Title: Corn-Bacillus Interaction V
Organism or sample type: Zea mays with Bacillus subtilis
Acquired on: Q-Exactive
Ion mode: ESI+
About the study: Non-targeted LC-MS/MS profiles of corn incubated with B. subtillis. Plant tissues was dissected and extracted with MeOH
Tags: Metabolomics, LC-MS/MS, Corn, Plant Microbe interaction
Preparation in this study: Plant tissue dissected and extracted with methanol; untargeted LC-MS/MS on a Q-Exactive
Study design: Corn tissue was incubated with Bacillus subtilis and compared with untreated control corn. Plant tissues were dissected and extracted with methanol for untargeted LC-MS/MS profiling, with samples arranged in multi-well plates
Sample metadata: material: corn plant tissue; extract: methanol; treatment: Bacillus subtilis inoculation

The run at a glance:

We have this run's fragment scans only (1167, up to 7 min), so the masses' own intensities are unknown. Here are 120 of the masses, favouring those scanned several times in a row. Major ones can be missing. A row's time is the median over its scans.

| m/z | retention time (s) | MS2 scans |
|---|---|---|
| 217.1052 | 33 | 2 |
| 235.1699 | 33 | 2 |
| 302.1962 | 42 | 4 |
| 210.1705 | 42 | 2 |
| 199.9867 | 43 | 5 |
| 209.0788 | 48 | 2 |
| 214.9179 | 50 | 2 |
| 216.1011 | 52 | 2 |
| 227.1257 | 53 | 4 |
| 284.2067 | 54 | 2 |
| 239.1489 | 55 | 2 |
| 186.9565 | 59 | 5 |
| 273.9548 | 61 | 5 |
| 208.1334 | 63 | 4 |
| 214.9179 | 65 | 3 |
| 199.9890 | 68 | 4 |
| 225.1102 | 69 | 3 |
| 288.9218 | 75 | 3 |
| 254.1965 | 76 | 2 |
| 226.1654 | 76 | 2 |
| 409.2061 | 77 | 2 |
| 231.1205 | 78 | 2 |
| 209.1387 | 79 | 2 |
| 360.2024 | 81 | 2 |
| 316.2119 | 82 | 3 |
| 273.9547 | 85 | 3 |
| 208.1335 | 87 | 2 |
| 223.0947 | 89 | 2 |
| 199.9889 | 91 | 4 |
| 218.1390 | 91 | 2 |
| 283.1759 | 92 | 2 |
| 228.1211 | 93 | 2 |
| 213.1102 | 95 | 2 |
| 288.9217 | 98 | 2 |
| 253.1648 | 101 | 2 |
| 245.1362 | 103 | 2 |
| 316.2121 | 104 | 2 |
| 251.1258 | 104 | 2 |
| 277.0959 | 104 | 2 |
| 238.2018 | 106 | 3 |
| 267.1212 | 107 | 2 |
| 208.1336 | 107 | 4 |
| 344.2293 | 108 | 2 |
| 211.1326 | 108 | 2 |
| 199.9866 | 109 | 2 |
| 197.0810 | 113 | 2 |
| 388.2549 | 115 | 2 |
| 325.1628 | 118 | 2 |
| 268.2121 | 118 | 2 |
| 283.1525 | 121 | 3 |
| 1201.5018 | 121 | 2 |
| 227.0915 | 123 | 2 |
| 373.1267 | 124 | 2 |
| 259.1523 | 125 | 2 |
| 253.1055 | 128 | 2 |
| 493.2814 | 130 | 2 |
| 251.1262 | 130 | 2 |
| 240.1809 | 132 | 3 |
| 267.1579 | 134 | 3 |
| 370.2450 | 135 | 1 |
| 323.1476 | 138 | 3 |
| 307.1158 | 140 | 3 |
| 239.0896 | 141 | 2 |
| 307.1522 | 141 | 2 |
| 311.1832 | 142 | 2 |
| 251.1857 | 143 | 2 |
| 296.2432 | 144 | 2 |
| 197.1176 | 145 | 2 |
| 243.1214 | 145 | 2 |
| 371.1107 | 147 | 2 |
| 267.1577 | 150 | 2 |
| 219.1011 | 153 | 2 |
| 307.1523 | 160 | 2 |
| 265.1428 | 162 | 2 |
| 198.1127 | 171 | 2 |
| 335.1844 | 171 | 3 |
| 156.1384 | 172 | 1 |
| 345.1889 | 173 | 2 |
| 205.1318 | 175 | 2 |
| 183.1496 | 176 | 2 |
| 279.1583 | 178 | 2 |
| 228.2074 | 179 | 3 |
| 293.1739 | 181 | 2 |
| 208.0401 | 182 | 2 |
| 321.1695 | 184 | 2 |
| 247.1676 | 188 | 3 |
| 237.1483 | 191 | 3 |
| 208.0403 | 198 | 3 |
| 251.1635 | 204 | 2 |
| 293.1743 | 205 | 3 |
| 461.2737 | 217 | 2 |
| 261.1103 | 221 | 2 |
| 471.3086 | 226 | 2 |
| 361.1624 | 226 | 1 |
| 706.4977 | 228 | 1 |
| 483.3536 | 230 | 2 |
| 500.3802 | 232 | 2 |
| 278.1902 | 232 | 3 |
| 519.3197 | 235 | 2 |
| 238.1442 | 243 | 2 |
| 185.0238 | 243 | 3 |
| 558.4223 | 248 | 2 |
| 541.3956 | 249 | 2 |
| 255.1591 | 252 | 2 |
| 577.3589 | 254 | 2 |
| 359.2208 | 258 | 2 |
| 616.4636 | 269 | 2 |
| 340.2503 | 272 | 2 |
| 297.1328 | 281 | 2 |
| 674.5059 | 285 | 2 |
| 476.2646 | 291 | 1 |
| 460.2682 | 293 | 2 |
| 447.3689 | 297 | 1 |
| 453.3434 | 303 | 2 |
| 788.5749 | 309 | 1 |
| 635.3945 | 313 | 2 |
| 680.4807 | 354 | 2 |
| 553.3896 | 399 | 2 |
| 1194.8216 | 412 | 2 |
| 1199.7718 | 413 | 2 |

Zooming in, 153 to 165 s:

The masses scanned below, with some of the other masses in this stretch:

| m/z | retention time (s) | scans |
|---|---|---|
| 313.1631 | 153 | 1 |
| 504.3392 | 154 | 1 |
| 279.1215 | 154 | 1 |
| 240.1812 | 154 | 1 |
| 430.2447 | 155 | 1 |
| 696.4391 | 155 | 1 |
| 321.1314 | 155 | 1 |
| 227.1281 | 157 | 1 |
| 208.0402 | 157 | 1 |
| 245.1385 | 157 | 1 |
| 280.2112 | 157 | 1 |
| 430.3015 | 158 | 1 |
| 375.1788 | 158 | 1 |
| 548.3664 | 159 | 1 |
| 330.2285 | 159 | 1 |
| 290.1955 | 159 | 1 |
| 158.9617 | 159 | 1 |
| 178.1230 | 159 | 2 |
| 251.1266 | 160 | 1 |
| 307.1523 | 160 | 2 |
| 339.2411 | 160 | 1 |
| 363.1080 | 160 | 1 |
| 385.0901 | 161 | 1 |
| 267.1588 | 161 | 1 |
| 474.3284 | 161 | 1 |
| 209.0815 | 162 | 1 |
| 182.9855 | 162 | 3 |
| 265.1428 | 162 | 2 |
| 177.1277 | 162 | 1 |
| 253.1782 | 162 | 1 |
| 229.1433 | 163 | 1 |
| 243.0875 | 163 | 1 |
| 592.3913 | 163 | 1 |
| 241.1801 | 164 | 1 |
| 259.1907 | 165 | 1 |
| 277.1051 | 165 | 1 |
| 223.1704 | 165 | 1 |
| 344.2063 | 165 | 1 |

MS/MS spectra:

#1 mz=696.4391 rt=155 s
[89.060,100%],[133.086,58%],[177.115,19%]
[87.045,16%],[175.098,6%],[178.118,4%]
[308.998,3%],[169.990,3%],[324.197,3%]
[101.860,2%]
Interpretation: [M+NH4]+ of C30H62O16, probably HO-PEG15-OH, OCCOCCOCCOCCOCCOCCOCCOCCOCCOCCOCCOCCOCCOCCOCCO. Likely class: Organooxygen compounds.
Peak assignments:
- 87.045 C4H7O2+
- 89.060 C4H9O2+
- 133.086 C6H13O3+
- 177.115 C11H15NO+•
Structure candidates for C30H62O16 [M+NH4]+, most likely first:
- HO-PEG15-OH, OCCOCCOCCOCCOCCOCCOCCOCCOCCOCCOCCOCCOCCOCCOCCO 0.89
- none of these 0.11

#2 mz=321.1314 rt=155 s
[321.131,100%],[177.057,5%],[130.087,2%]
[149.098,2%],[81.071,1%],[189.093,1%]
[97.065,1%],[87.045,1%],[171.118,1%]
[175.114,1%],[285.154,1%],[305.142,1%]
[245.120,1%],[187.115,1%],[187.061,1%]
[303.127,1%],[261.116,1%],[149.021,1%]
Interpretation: Tentative composition C15H22NaO6+.

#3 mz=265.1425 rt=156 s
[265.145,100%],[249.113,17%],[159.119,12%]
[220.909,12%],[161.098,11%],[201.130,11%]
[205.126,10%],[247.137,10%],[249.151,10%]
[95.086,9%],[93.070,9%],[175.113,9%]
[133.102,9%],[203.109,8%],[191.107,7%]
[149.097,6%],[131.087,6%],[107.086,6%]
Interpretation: Tentative composition C15H21O4+.

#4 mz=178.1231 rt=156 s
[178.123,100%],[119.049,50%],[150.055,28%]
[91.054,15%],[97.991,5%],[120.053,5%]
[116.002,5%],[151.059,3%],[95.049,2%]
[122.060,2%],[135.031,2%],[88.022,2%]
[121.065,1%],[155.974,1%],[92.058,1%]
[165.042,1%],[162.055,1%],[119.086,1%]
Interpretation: Composition C11H16NO+; not identified further.
Peak assignments:
- 91.054 C7H7+ (loss of C4H9NO)
- 95.049 C6H7O+ (loss of C5H9N)
- 119.049 C8H7O+ (loss of C3H9N)
- 122.060 C7H8NO+ (loss of C4H8)
- 178.123 precursor

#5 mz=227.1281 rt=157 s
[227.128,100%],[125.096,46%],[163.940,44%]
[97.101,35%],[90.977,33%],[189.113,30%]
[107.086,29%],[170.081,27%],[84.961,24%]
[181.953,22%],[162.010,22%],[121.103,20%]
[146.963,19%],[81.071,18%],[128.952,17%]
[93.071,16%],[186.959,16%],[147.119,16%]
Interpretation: Composition C12H19O4+; not identified further.

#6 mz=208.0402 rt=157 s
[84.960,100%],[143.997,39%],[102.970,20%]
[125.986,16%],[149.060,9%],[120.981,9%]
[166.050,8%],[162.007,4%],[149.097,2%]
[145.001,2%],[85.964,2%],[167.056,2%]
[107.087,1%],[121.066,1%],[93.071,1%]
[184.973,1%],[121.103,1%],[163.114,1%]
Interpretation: Reads as calcium adduct ion (CaC7H10N3O2+).

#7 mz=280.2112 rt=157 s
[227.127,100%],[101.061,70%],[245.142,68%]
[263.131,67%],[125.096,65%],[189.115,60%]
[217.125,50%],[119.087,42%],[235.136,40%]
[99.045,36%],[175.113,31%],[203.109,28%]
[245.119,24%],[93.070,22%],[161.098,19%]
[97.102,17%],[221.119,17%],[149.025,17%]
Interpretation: Fragments with one fitting formula: 119.087 C9H11+, 97.102 C7H13+, 93.070 C7H9+.

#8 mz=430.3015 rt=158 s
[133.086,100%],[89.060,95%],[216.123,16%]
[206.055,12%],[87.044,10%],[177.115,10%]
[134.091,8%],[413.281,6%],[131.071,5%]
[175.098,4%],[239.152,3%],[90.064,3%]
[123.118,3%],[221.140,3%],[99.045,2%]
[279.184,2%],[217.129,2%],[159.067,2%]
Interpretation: Tentative composition C19H44NO9+.
Peak assignments:
- 87.044 C4H7O2+
- 89.060 C4H9O2+
- 131.071 C6H11O3+
- 133.086 C6H13O3+
- 216.123 C10H18NO4+

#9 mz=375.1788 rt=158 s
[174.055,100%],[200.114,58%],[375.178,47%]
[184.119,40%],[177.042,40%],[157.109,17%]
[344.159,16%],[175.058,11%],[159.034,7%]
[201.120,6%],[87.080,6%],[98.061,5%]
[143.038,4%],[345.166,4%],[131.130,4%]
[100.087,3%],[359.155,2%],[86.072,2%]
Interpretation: Tentative composition C17H23N6O4+.
Peak assignments:
- 87.080 C5H11O+
- 98.061 C5H8NO+
- 157.109 C6H13N4O+
- 174.055 C10H8NO2+
- 184.119 C7H14N5O+
- 200.114 C7H14N5O2+
- 344.159 C16H20N6O3+•
- 375.178 precursor

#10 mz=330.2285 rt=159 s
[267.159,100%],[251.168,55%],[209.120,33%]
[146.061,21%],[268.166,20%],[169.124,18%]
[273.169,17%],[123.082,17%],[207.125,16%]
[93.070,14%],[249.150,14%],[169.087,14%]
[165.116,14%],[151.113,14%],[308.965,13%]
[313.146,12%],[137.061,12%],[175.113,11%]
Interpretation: Tentative composition C17H32NO5+.
Peak assignments:
- 93.070 C7H9+
- 123.082 C8H11O+
- 151.113 C10H15O+
- 165.116 C10H15NO+•
- 169.087 C9H13O3+
- 175.113 C12H15O+
- 249.150 C15H21O3+
- 267.159 C15H23O4+
- 268.166 C15H24O4+•
- 273.169 C14H25O5+ (loss of C3H7N)

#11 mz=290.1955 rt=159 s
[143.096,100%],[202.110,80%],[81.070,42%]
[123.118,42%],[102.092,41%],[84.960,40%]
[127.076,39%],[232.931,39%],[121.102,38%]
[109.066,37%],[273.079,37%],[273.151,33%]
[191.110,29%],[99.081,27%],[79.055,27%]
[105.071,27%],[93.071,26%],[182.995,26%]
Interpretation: Tentative composition C14H28NO5+. This scan alone may not settle the call.

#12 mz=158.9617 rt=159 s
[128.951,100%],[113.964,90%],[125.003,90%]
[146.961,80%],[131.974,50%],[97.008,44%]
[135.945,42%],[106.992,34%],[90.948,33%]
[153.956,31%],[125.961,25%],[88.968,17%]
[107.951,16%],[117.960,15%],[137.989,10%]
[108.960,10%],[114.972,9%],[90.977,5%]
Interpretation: Reads as salt cluster ion.

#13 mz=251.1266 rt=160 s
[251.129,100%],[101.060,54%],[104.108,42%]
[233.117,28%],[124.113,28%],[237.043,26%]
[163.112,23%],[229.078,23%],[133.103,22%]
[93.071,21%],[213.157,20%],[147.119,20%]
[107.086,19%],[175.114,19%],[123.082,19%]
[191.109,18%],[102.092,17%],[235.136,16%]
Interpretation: Tentative composition C14H19O4+. This scan alone may not settle the call.

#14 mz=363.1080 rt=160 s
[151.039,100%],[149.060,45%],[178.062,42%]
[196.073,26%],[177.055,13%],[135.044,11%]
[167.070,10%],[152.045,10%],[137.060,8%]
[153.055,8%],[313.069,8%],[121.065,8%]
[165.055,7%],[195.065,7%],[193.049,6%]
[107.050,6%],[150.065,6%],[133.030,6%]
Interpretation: Ion C18H19O8+, likely [M+H]+ of C18H18O8; structure open.
Peak assignments:
- 121.065 C8H9O+
- 135.044 C8H7O2+
- 137.060 C8H9O2+
- 149.060 C9H9O2+
- 151.039 C8H7O3+
- 153.055 C8H9O3+
- 165.055 C9H9O3+
- 167.070 C9H11O3+
- 177.055 C10H9O3+
- 178.062 C10H10O3+•
- 193.049 C10H9O4+
- 195.065 C10H11O4+
- 196.073 C10H12O4+•
- 313.069 C17H13O6+
Structure candidates for C18H18O8 [M+H]+, most likely first:
- COc1cc(C(=O)C(CO)Oc2ccc(C(=O)O)cc2OC)ccc1O (in silico) 0.18
- none of these 0.82

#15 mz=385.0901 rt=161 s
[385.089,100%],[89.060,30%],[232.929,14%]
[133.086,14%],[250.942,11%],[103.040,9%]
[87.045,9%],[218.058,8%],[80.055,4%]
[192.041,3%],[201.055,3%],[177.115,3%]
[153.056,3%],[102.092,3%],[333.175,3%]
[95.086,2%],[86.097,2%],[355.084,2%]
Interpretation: Elutes with scan 14, and the two masses fit one molecule, C18H18O8, as [M+H]+ there and [M+Na]+ here. That would make the ion C18H18NaO8+.
Peak assignments:
- 87.045 C4H7O2+
- 89.060 C4H9O2+
- 95.086 C7H11+
- 103.040 C4H7O3+
- 133.086 C6H13O3+
- 201.055 C12H9O3+
- 218.058 C12H10O4+•
- 385.089 precursor

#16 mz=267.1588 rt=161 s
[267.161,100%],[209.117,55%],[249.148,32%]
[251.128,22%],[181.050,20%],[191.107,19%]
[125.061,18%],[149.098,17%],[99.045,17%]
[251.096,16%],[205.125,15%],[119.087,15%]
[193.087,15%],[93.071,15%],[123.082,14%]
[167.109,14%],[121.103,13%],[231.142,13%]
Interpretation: Composition C15H23O4+; not identified further.
Peak assignments:
- 93.071 C7H9+
- 99.045 C5H7O2+
- 181.050 C9H9O4+ (loss of C6H14)
- 191.107 C12H15O2+ (loss of C3H8O2)
- 193.087 C11H13O3+ (loss of C4H10O)
- 209.117 C12H17O3+ (loss of C3H6O)
- 249.148 C15H21O3+ (loss of H2O)
- 251.128 C14H19O4+ (loss of CH4)
- 267.161 precursor
Structure candidates, most likely first:
- CC1=COC2OC3(C)CCC4C(C)CCC1C24OO3 as [M+H]+ 0.40
- Dihydroartemisinin, CC1CCC2C(C)C(O)OC3OC4(C)CCC1C32OO4 as [M+H-H2O]+ 0.04
- none of these 0.56

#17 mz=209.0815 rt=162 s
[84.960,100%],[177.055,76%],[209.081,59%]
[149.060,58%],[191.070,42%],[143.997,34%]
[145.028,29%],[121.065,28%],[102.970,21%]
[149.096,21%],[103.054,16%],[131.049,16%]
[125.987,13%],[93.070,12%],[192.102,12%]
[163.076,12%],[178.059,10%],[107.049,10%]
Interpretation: Composition C11H13O4+; not identified further.
Peak assignments:
- 93.070 C7H9+
- 103.054 C8H7+
- 107.049 C7H7O+
- 121.065 C8H9O+ (loss of C3H4O3)
- 131.049 C9H7O+ (loss of C2H6O3)
- 145.028 C9H5O2+
- 149.060 C9H9O2+ (loss of C2H4O2)
- 163.076 C10H11O2+ (loss of CH2O2)
- 177.055 C10H9O3+ (loss of CH4O)
- 191.070 C11H11O3+ (loss of H2O)
- 209.081 precursor

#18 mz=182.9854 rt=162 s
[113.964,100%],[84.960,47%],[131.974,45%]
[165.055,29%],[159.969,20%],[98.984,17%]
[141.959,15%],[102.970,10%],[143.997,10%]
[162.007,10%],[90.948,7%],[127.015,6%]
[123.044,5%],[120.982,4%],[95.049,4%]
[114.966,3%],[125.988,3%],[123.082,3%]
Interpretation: Reads as inorganic or metal-containing ion.

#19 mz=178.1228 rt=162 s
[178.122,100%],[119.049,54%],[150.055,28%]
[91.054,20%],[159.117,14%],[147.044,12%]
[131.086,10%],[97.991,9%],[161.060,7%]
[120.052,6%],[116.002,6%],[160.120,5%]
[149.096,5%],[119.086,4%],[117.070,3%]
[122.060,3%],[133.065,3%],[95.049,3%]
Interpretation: Composition C11H16NO+; not identified further.
Peak assignments:
- 91.054 C7H7+ (loss of C4H9NO)
- 95.049 C6H7O+ (loss of C5H9N)
- 117.070 C9H9+ (loss of C2H7NO)
- 119.049 C8H7O+ (loss of C3H9N)
- 119.086 C9H11+ (loss of C2H5NO)
- 122.060 C7H8NO+ (loss of C4H8)
- 131.086 C10H11+ (loss of CH5NO)
- 133.065 C9H9O+ (loss of C2H7N)
- 149.096 C10H13O+ (loss of CH3N)
- 178.122 precursor

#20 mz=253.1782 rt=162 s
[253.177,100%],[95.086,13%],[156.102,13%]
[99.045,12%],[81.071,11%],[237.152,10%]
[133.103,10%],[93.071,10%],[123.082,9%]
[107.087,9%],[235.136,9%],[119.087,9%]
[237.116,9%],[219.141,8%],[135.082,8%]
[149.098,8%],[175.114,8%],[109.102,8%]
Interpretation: Fragments with one fitting formula: 95.086 C7H11+.

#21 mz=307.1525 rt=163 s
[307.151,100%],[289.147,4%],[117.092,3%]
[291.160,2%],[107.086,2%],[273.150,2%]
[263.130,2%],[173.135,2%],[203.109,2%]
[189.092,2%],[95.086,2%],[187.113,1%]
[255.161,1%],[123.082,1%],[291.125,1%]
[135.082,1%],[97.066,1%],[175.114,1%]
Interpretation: Fragments with one fitting formula: 135.082 C9H11O+, 117.092 C6H13O2+, 107.086 C8H11+, 97.066 C6H9O+, 95.086 C7H11+.

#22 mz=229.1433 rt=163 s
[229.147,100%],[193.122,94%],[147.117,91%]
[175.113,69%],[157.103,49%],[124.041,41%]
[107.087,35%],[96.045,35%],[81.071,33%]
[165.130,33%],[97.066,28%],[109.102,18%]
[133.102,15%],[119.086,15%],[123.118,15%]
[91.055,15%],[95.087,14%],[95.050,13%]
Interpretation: Candidate ion formulas, none certain: C12H21O4+ 0.87. Top candidate: [M+H]+ of C12H20O4. Under C12H21O4+: peaks explained: 193.122 C12H17O2+, 175.113 C12H15O+, 147.117 C11H15+, 133.102 C10H13+, 123.118 C9H15+, 119.086 C9H11+, 109.102 C8H13+, 107.087 C8H11+, 97.066 C6H9O+, 95.087 C7H11+, 95.050 C6H7O+, 91.055 C7H7+, 81.071 C6H9+. Mass differences fit 2 H2O to 193.122.

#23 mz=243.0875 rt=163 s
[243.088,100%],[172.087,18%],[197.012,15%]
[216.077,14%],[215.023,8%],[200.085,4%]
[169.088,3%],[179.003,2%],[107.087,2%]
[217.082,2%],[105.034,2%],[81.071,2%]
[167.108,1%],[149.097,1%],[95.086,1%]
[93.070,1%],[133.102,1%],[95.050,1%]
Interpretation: [M+H]+ of C12H10N4O2, probably lumichrome, Cc1cc2nc3[nH]c(=O)[nH]c(=O)c3nc2cc1C. Likely class: Pteridines and derivatives.
Peak assignments:
- 95.050 C6H7O+
- 105.034 C7H5O+
- 172.087 C10H10N3+ (loss of C2HNO2)
- 216.077 C11H10N3O2+ (loss of HCN)
- 243.088 precursor
Structure candidates for C12H10N4O2 [M+H]+, most likely first:
- lumichrome, Cc1cc2nc3[nH]c(=O)[nH]c(=O)c3nc2cc1C 0.86
- none of these 0.14

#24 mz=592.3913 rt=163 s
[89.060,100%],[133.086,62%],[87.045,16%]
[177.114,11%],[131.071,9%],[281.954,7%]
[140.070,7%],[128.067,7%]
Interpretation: Ion C26H58NO13+, likely [M+NH4]+ of C26H54O13; structure open. Likely class: Organooxygen compounds.
Peak assignments:
- 87.045 C4H7O2+
- 89.060 C4H9O2+
- 131.071 C6H11O3+
- 133.086 C6H13O3+
- 177.114 C11H15NO+•
Structure candidates for C26H54O13 [M+NH4]+, most likely first:
- CCOCCOCCOCCOCCOCCOCCOCCOCCOCCOCCOCCOCCO 0.43
- OCCOCCOCCOCCOCCOCCCCOCCOCCOCCOCCOCCOCCO 0.05
- none of these 0.52

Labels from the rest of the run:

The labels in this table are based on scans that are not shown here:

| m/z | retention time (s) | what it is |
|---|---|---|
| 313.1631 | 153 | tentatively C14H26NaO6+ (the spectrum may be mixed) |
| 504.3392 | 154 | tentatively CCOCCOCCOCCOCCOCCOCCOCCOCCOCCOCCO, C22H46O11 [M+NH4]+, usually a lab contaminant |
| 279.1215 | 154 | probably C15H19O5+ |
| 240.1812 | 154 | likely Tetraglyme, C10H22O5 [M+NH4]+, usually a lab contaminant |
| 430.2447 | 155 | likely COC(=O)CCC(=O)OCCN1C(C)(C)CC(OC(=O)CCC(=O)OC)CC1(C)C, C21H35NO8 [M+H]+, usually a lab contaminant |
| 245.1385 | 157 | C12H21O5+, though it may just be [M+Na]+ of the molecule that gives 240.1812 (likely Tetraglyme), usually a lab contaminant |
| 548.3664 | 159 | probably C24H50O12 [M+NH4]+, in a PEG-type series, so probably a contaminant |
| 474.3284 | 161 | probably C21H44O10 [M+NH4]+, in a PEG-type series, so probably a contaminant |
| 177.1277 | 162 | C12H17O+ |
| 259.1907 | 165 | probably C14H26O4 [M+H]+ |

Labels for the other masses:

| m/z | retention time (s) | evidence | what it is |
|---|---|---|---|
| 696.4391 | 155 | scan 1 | likely HO-PEG15-OH, C30H62O16 [M+NH4]+, usually a lab contaminant |
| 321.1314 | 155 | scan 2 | tentatively C15H22NaO6+ |
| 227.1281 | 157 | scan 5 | probably C12H19O4+ |
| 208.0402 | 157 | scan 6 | probably a calcium adduct ion |
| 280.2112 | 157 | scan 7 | unknown |
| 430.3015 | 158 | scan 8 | tentatively C19H44NO9+, in a PEG-type series, so probably a contaminant |
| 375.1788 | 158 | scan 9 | tentatively C17H23N6O4+ |
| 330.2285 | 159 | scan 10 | tentatively C17H32NO5+ |
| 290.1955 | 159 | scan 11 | tentatively C14H28NO5+ |
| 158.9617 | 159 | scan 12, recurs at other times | probably a salt cluster ion (perhaps background, or a peak's tail) |
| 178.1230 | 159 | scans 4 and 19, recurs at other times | C11H16NO+ (perhaps background, or a peak's tail) |
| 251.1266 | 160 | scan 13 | tentatively C14H19O4+ |
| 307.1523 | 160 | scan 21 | unknown |
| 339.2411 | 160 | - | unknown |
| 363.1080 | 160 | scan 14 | probably C18H18O8 [M+H]+ |
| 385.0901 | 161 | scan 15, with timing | probably [M+Na]+ of the molecule that gives 363.1080 (C18H18O8) |
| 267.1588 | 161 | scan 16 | C15H23O4+ |
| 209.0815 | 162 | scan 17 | C11H13O4+ |
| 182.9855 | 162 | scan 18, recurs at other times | probably an inorganic or metal-containing ion (perhaps background, or a peak's tail) |
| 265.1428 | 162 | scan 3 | tentatively C15H21O4+ |
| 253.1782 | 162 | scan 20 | unknown |
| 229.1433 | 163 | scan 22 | unknown |
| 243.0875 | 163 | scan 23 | likely lumichrome, C12H10N4O2 [M+H]+ |
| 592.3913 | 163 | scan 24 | probably C26H54O13 [M+NH4]+, in a PEG-type series, so probably a contaminant |
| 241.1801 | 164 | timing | probably [M+H-H2O]+ of the molecule that gives 259.1907 (C14H26O4) |
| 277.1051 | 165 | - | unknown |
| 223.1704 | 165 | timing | probably [M+H-2H2O]+ of the molecule that gives 259.1907 (C14H26O4) |
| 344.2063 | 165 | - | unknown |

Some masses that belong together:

- At 160 s, 2 masses probably come from one molecule, C18H18O8: 363.1080 [M+H]+ and 385.0901 [M+Na]+.
- At 165 s, 3 masses probably come from one molecule, C14H26O4: 259.1907 [M+H]+, 241.1801 [M+H-H2O]+ and 223.1704 [M+H-2H2O]+.